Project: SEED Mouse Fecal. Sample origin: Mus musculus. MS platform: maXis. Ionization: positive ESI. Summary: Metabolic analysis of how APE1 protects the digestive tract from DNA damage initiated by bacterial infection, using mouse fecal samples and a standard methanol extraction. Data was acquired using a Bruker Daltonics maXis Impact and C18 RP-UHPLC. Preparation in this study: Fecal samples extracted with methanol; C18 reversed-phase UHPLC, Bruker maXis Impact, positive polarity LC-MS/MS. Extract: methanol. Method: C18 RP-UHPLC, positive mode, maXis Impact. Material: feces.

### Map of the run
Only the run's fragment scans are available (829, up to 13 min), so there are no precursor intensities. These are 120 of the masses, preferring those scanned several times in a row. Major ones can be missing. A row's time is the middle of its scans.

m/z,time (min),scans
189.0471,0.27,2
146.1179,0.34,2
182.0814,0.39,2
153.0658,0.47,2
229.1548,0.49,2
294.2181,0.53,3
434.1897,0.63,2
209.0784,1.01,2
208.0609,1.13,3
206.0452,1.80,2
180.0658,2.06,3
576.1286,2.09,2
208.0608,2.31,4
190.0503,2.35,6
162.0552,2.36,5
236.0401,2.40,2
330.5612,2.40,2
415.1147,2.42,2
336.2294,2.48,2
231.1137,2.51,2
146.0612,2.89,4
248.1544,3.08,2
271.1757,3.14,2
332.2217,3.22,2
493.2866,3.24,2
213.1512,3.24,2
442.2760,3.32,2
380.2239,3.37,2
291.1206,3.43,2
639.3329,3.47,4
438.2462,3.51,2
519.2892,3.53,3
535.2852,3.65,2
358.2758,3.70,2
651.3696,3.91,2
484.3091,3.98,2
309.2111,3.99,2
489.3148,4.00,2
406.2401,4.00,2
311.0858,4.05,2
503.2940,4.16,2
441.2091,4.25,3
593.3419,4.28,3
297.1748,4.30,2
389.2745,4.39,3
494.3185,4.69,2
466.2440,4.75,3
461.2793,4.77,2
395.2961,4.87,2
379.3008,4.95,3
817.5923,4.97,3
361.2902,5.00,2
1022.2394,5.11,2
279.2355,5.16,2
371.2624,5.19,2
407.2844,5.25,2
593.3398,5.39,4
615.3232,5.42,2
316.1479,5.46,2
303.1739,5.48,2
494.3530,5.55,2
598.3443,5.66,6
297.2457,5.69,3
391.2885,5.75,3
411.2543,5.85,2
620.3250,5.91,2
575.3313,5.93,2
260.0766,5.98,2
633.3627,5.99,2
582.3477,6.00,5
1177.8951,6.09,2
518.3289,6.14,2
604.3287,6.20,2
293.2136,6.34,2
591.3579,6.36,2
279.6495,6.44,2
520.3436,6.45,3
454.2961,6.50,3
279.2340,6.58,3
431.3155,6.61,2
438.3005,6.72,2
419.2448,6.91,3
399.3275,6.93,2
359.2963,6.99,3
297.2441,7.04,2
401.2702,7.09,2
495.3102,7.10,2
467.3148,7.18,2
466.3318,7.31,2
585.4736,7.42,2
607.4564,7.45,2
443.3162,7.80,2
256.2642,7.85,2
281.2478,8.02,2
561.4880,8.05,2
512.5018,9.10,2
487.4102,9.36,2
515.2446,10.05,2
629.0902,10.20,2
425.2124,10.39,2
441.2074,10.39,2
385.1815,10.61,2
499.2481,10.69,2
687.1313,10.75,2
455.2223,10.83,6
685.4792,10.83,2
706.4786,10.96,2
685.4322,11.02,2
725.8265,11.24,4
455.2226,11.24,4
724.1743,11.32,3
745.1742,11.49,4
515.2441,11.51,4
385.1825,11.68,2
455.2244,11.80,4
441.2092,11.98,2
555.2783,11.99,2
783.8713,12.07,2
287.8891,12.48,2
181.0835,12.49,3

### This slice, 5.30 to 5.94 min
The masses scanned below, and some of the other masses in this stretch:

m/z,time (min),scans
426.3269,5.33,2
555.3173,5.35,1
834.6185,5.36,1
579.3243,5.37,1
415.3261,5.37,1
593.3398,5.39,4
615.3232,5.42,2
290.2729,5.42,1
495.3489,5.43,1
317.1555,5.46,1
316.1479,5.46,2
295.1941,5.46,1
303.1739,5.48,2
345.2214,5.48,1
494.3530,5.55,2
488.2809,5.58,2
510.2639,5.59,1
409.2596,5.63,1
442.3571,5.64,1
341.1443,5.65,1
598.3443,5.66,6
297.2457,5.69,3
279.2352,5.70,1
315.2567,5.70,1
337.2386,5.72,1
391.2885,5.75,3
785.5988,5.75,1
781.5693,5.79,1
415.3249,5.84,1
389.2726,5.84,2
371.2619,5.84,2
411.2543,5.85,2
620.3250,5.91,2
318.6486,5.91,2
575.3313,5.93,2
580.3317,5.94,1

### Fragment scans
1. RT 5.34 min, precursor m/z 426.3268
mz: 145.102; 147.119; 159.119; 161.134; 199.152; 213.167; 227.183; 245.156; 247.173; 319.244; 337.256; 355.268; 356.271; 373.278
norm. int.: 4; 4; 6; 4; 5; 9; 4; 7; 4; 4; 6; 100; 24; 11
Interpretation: Likely cholic acid, CC(CCC(=O)O)C1CCC2C3C(O)CC4CC(O)CCC4(C)C3CC(O)C12C or a close isomer (C24H40O5, [M+NH4]+). (p = 0.85). Likely class: Steroids and steroid derivatives. A better scan would help confirm this.
Chance of each structure for C24H40O5 [M+NH4]+:
- cholic acid, CC(CCC(=O)O)C1CCC2C3C(O)CC4CC(O)CCC4(C)C3CC(O)C12C (0.18)
- Muricholic acid, CC(CCC(=O)O)C1CCC2C3C(O)C(O)C4CC(O)CCC4(C)C3CCC12C (0.08)
- CC(CCC(=O)O)C1CC(O)C2C3CCC4CC(O)CCC4(C)C3C(O)CC12C (0.08)
- CC(CCC(=O)O)C1CCC2C3C(O)CC4CC(O)CCC4(C)C3C(O)CC12C (0.07)
- 1,3,12-Trihydroxycholan-24-oic acid, CC(CCC(=O)O)C1CCC2C3CCC4CC(O)CC(O)C4(C)C3CC(O)C12C (0.06)
- not listed (0.53)

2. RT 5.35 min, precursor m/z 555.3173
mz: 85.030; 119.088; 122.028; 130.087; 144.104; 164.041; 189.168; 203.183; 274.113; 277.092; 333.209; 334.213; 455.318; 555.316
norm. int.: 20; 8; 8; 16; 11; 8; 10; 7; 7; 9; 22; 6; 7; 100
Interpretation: Fragments with one fitting formula: 85.030 C4H5O2+.

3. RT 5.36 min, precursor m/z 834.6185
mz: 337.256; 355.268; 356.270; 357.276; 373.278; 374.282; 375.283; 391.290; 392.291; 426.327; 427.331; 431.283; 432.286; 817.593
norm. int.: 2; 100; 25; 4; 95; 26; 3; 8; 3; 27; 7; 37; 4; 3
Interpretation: Appears at about the same time as scan 1, and together they fit one molecule, C24H40O5, as [M+NH4]+ there and [2M+NH4]+ here. Tentatively cholic acid, CC(CCC(=O)O)C1CCC2C3C(O)CC4CC(O)CCC4(C)C3CC(O)C12C or a related isomer (C24H40O5, [2M+NH4]+). This ion alone may not settle the call. (p = 0.60)

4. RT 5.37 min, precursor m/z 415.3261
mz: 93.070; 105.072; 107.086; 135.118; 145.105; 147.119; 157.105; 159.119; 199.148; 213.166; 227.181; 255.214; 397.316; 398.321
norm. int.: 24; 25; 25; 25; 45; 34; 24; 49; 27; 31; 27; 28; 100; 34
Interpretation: Losses from the precursor: H2O to 397.316. Peaks explained: 397.316 C27H41O2+, 213.166 C16H21+, 159.119 C12H15+, 147.119 C11H15+. Likely trihydroxycholestanoic acid, CC(CCCC(C)C1CCC2C3C(O)CC4CC(O)CCC4(C)C3CC(O)C12C)C(=O)O or a close isomer (C27H46O5, [M+H-2H2O]+). (p = 0.81). Likely class: Steroids and steroid derivatives.
Chance of each structure for C27H46O5 [M+H-2H2O]+:
- trihydroxycholestanoic acid, CC(CCCC(C)C1CCC2C3C(O)CC4CC(O)CCC4(C)C3CC(O)C12C)C(=O)O (0.20)
- CC(CCCC(C)C1CC(O)C2C3C(O)CC4CC(O)CCC4(C)C3CCC12C)C(=O)O (0.06)
- CCC1C(O)C2C(CC(O)C3(C)C(C(C)CC(C)C(=O)O)CCC23)C2(C)CCC(O)CC12 (0.04)
- not listed (0.70)

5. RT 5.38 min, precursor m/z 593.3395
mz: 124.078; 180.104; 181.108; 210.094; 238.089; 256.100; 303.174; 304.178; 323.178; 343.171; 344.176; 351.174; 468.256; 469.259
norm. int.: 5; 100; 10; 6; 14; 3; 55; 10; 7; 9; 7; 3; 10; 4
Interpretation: Fragments: 344.176 C22H22N3O+, 238.089 C15H12NO2+, 210.094 C14H12NO+, 180.104 C10H14NO2+. [M+H]+ of C33H44N4O6; best candidate, uncertain: Urobilinogen, CCC1=C(C)C(Cc2[nH]c(Cc3[nH]c(CC4NC(=O)C(C)=C4CC)c(C)c3CCC(=O)O)c(CCC(=O)O)c2C)NC1=O. (p = 0.64). Likely class: Tetrapyrroles and derivatives.
Chance of each structure for C33H44N4O6 [M+H]+:
- Urobilinogen, CCC1=C(C)C(Cc2[nH]c(Cc3[nH]c(CC4NC(=O)C(C)=C4CC)c(C)c3CCC(=O)O)c(CCC(=O)O)c2C)NC1=O (0.64)
- CCC1=C(C)C(Cc2[nH]c(Cc3[nH]c(CC4NC(=O)C(CC)=C4C)c(C)c3CCC(=O)O)c(CCC(=O)O)c2C)NC1=O (0.06)
- not listed (0.30)

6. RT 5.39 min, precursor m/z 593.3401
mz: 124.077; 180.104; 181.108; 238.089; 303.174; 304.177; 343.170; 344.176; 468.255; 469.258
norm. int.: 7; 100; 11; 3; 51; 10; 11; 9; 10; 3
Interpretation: Fragment formulas: 344.176 C22H22N3O+, 180.104 C10H14NO2+, 124.077 C7H10NO+. [M+H]+ of C33H44N4O6; best candidate, uncertain: Urobilinogen, CCC1=C(C)C(Cc2[nH]c(Cc3[nH]c(CC4NC(=O)C(C)=C4CC)c(C)c3CCC(=O)O)c(CCC(=O)O)c2C)NC1=O. (p = 0.65). Likely class: Tetrapyrroles and derivatives.
Chance of each structure for C33H44N4O6 [M+H]+:
- Urobilinogen, CCC1=C(C)C(Cc2[nH]c(Cc3[nH]c(CC4NC(=O)C(C)=C4CC)c(C)c3CCC(=O)O)c(CCC(=O)O)c2C)NC1=O (0.65)
- CCC1=C(C)C(Cc2[nH]c(Cc3[nH]c(CC4NC(=O)C(CC)=C4C)c(C)c3CCC(=O)O)c(CCC(=O)O)c2C)NC1=O (0.06)
- not listed (0.29)

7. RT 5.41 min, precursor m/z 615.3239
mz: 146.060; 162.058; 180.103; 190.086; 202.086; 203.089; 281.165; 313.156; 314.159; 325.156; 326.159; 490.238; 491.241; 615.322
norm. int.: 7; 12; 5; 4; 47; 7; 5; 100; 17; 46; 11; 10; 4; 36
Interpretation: Appears at about the same time as scan 5, and together they fit one molecule, C33H44N4O6, as [M+H]+ there and [M+Na]+ here. Assigned product ions: 180.103 C10H14NO2+, 146.060 C9H8NO+. [M+Na]+ of C33H44N4O6, probably Urobilinogen, CCC1=C(C)C(Cc2[nH]c(Cc3[nH]c(CC4NC(=O)C(C)=C4CC)c(C)c3CCC(=O)O)c(CCC(=O)O)c2C)NC1=O. (p = 0.71). Likely class: Tetrapyrroles and derivatives.
Chance of each structure for C33H44N4O6 [M+Na]+:
- Urobilinogen, CCC1=C(C)C(Cc2[nH]c(Cc3[nH]c(CC4NC(=O)C(C)=C4CC)c(C)c3CCC(=O)O)c(CCC(=O)O)c2C)NC1=O (0.71)
- CCC1=C(C)C(Cc2[nH]c(Cc3[nH]c(CC4NC(=O)C(CC)=C4C)c(C)c3CCC(=O)O)c(CCC(=O)O)c2C)NC1=O (0.08)
- not listed (0.21)

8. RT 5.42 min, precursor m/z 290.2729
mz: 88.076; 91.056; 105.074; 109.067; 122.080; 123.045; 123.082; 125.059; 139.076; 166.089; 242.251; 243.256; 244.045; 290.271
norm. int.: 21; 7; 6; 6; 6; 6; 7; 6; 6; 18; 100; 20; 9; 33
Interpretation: Tentative composition C16H36NO3+. A better scan would help confirm this. (p = 0.65)

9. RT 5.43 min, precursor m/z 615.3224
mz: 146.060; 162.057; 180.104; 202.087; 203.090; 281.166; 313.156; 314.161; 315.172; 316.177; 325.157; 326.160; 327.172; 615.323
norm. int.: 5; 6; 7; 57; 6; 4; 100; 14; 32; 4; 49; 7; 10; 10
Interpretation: Appears at about the same time as scan 5, and together they fit one molecule, C33H44N4O6, as [M+H]+ there and [M+Na]+ here. Fragment formulas: 180.104 C10H14NO2+, 162.057 C9H8NO2+. [M+Na]+ of C33H44N4O6; best candidate, uncertain: Urobilinogen, CCC1=C(C)C(Cc2[nH]c(Cc3[nH]c(CC4NC(=O)C(C)=C4CC)c(C)c3CCC(=O)O)c(CCC(=O)O)c2C)NC1=O. (p = 0.57). Likely class: Tetrapyrroles and derivatives.
Chance of each structure for C33H44N4O6 [M+Na]+:
- Urobilinogen, CCC1=C(C)C(Cc2[nH]c(Cc3[nH]c(CC4NC(=O)C(C)=C4CC)c(C)c3CCC(=O)O)c(CCC(=O)O)c2C)NC1=O (0.57)
- CCC1=C(C)C(Cc2[nH]c(Cc3[nH]c(CC4NC(=O)C(CC)=C4C)c(C)c3CCC(=O)O)c(CCC(=O)O)c2C)NC1=O (0.16)
- not listed (0.27)

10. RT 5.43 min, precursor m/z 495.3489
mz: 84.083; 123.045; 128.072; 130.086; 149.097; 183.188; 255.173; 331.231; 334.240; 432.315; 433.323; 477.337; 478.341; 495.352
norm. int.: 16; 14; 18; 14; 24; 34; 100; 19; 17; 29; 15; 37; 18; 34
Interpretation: Losses from the precursor: H2O to 477.337. Assigned product ions: 477.337 C27H45N2O5+, 432.315 C26H42NO4+, 183.188 C11H23N2+, 149.097 C10H13O+. Tentative composition C27H47N2O6+. (p = 0.83)

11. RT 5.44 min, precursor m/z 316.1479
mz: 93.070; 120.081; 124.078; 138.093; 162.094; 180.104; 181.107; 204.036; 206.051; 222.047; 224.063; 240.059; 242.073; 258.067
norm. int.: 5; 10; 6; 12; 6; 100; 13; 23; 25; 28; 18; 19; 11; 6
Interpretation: Likely calcium adduct ion: CaC13H26NO5+. (p = 0.51)

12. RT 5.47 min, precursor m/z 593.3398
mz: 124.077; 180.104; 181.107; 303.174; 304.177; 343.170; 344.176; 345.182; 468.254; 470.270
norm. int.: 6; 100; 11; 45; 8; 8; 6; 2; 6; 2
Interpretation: Elutes with scan 7, and the two masses fit one molecule, C33H44N4O6, as [M+Na]+ there and [M+H]+ here. Assigned ions: 344.176 C22H22N3O+, 180.104 C10H14NO2+, 124.077 C7H10NO+. [M+H]+ of C33H44N4O6; best candidate, uncertain: Urobilinogen, CCC1=C(C)C(Cc2[nH]c(Cc3[nH]c(CC4NC(=O)C(C)=C4CC)c(C)c3CCC(=O)O)c(CCC(=O)O)c2C)NC1=O. (p = 0.65). Likely class: Tetrapyrroles and derivatives.
Chance of each structure for C33H44N4O6 [M+H]+:
- Urobilinogen, CCC1=C(C)C(Cc2[nH]c(Cc3[nH]c(CC4NC(=O)C(C)=C4CC)c(C)c3CCC(=O)O)c(CCC(=O)O)c2C)NC1=O (0.65)
- CCC1=C(C)C(Cc2[nH]c(Cc3[nH]c(CC4NC(=O)C(CC)=C4C)c(C)c3CCC(=O)O)c(CCC(=O)O)c2C)NC1=O (0.06)
- not listed (0.29)

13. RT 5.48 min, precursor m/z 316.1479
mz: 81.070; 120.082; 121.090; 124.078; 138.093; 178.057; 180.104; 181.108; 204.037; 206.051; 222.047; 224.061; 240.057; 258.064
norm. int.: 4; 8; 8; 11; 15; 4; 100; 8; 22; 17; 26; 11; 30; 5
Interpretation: Likely calcium adduct ion: CaC13H26NO5+. (p = 0.51)

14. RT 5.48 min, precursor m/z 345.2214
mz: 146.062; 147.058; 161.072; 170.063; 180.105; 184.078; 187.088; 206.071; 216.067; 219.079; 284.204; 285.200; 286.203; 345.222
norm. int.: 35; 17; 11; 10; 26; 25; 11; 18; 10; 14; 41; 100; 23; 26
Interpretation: Losses from the precursor: C2H4O2 to 285.200. Assigned ions: 285.200 C18H25N2O+, 284.204 C19H26NO+. Ion C20H29N2O3+, likely [M+H]+ of C20H28N2O3; structure open. (p = 0.83)

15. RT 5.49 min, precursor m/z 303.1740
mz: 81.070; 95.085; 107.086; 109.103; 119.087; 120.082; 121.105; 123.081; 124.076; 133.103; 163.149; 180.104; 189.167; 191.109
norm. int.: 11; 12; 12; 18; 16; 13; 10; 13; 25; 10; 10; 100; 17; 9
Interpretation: Tentative composition C17H23N2O3+. A better scan would help confirm this. (p = 0.67)

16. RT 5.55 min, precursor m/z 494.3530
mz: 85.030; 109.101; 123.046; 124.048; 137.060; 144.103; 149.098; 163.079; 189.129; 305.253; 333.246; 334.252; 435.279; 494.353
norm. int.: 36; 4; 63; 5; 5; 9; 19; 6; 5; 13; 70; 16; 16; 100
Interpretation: Losses from the precursor: C3H9N to 435.279. Tentative composition C28H48NO6+. A better scan would help confirm this. (p = 0.70)

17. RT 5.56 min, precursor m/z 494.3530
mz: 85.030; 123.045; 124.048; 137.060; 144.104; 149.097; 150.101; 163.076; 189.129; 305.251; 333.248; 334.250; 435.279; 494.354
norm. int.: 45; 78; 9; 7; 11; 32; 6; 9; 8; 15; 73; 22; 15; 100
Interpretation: Losses from the precursor: C3H9N to 435.279. Fragment formulas: 123.045 C7H7O2+, 85.030 C4H5O2+. Ion C28H48NO6+, likely [M+H]+ of C28H47NO6; structure open. (p = 0.83).
Chance of each structure for C28H47NO6 [M+H]+:
- C[N+](C)(C)CC(CC(=O)[O-])OC(=O)CCCCCCCCCCCCCCc1cc(O)cc(O)c1 (in silico) (0.15)
- CC(CCCCCCCCCCCCc1cc(O)cc(O)c1)C(=O)OC(CC(=O)[O-])C[N+](C)(C)C (in silico) (0.03)
- not listed (0.82)

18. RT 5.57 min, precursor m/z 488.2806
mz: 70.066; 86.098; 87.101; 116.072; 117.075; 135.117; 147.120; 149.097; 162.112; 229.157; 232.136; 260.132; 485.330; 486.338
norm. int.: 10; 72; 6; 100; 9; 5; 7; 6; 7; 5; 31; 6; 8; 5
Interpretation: Ion C26H38N3O6+, likely [M+H]+ of C26H37N3O6; structure open. (p = 0.76) Likely class: Carboxylic acids and derivatives.

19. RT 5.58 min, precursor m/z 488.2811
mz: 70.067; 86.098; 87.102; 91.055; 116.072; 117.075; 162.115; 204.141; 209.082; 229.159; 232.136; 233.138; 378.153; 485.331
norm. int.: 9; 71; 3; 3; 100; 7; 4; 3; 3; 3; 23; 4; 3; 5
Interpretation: Peaks explained: 232.136 C14H18NO2+, 116.072 C5H10NO2+, 86.098 C5H12N+, 70.067 C4H8N+. Ion C26H38N3O6+, likely [M+H]+ of C26H37N3O6; structure open. (p = 0.78) Likely class: Carboxylic acids and derivatives.

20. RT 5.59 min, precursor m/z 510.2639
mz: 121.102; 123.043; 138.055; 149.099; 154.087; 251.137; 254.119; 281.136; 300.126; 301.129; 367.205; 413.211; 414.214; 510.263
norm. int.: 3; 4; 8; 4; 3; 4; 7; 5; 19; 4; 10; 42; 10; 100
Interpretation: Elutes with scan 18, and the two masses fit one molecule, C26H37N3O6, as [M+H]+ there and [M+Na]+ here. That would make the ion C26H37N3NaO6+.

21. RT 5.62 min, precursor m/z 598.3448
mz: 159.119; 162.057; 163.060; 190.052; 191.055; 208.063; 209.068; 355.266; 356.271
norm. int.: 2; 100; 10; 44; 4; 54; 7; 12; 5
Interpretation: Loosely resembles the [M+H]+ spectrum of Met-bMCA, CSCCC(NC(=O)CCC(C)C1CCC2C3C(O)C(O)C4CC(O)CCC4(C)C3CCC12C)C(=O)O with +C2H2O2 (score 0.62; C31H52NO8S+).

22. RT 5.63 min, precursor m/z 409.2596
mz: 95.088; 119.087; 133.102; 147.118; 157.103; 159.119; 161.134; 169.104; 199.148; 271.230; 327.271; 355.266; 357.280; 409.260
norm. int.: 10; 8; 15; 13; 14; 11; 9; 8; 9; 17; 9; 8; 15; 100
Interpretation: Tentative composition C23H37O6+. A better scan would help confirm this. (p = 0.75).
Chance of each structure for C23H36O6 [M+H]+:
- Mevinic acid, CCC(C)C(=O)OC1CCC=C2C=CC(C)C(CCC(O)CC(O)CC(=O)O)C21 (0.15)
- not listed (0.85)

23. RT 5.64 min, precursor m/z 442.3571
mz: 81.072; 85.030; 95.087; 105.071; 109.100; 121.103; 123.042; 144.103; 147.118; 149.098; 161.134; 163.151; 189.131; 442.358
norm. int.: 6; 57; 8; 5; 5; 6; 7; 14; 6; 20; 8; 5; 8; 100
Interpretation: Peaks explained: 161.134 C12H17+, 149.098 C10H13O+, 144.103 C7H14NO2+, 121.103 C9H13+, 95.087 C7H11+, 85.030 C4H5O2+. acylcarnitine; CAR 18:1;O; C25H47NO5; [M+H]+.

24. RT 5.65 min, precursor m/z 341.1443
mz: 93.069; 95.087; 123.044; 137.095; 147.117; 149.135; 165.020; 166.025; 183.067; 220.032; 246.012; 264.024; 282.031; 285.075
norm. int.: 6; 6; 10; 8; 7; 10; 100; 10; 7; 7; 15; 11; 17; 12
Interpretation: Fragments with one fitting formula: 149.135 C11H17+, 95.087 C7H11+.

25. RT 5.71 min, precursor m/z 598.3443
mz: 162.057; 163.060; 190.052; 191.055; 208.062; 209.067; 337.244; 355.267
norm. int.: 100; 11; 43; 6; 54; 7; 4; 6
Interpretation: Ranked ion formulas (unconfirmed): C31H52NO8S+ 0.18.

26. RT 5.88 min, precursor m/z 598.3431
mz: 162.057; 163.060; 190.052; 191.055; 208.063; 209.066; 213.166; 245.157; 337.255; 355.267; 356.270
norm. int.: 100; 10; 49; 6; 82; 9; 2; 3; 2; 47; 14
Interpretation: Ranked ion formulas (unconfirmed): C34H48NO8+ 0.10; C31H52NO8S+ 0.10. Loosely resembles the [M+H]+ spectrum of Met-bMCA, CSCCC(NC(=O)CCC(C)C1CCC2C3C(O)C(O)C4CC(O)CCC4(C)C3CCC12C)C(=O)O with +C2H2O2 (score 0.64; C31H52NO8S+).

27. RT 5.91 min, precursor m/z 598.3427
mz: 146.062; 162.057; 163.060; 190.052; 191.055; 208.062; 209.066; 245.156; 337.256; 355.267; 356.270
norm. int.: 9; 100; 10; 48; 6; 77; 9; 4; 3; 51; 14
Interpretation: Ranked ion formulas (unconfirmed): C34H48NO8+ 0.19. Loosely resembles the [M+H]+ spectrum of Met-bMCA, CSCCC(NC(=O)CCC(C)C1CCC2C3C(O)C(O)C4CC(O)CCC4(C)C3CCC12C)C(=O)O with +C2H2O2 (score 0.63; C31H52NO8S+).

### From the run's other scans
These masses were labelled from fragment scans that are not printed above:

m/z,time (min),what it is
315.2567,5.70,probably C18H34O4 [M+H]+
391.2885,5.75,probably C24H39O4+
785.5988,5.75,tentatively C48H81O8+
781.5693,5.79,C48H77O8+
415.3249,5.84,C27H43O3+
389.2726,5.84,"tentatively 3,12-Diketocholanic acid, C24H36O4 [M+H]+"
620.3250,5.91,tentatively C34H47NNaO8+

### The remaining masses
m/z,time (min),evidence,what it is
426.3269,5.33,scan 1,"likely cholic acid or an isomer, C24H40O5 [M+NH4]+"
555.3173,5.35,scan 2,no label
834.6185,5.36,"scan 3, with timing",probably [2M+NH4]+ of the molecule that gives 426.3269 (likely cholic acid or an isomer)
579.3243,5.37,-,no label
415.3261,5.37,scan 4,"likely trihydroxycholestanoic acid or an isomer, C27H46O5 [M+H-2H2O]+"
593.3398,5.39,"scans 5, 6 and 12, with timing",probably [M+H]+ of the molecule that gives 615.3232 (likely Urobilinogen)
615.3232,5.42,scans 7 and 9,"likely Urobilinogen, C33H44N4O6 [M+Na]+"
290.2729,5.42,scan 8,tentatively C16H36NO3+
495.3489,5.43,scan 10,tentatively C27H47N2O6+
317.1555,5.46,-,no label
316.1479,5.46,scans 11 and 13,probably a calcium adduct ion
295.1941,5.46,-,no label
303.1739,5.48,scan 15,tentatively C17H23N2O3+
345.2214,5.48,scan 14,probably C20H28N2O3 [M+H]+
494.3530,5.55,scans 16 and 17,probably C28H47NO6 [M+H]+
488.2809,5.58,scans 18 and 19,probably C26H37N3O6 [M+H]+
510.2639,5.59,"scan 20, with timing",probably [M+Na]+ of the molecule that gives 488.2809 (C26H37N3O6)
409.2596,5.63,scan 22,tentatively C23H37O6+
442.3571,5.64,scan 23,"CAR 18:1;O, C25H47NO5 [M+H]+"
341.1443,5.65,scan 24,no label
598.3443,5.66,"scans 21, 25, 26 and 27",no label
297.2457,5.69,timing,probably [M+H-H2O]+ of the molecule that gives 315.2567 (C18H34O4)
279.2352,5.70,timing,probably [M+H-2H2O]+ of the molecule that gives 315.2567 (C18H34O4)
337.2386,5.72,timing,probably [M+Na]+ of the molecule that gives 315.2567 (C18H34O4)
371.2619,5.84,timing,"probably [M+H-H2O]+ of the molecule that gives 389.2726 (tentatively 3,12-Diketocholanic acid)"
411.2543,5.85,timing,"probably [M+Na]+ of the molecule that gives 389.2726 (tentatively 3,12-Diketocholanic acid)"
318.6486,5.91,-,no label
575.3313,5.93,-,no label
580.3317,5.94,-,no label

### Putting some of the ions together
- At 5.33 min, 2 masses probably come from one molecule, likely cholic acid or an isomer (C24H40O5): 426.3269 [M+NH4]+ and 834.6185 [2M+NH4]+.
- At 5.42 min, 2 masses probably come from one molecule, likely Urobilinogen (C33H44N4O6): 615.3232 [M+Na]+ and 593.3398 [M+H]+.
- At 5.58 min, 2 masses probably come from one molecule, C26H37N3O6: 488.2809 [M+H]+ and 510.2639 [M+Na]+.
- At 5.70 min, 4 masses probably come from one molecule, C18H34O4: 315.2567 [M+H]+, 337.2386 [M+Na]+, 297.2457 [M+H-H2O]+ and 279.2352 [M+H-2H2O]+.
- At 5.84 min, 3 masses probably come from one molecule, tentatively 3,12-Diketocholanic acid (C24H36O4): 389.2726 [M+H]+, 411.2543 [M+Na]+ and 371.2619 [M+H-H2O]+.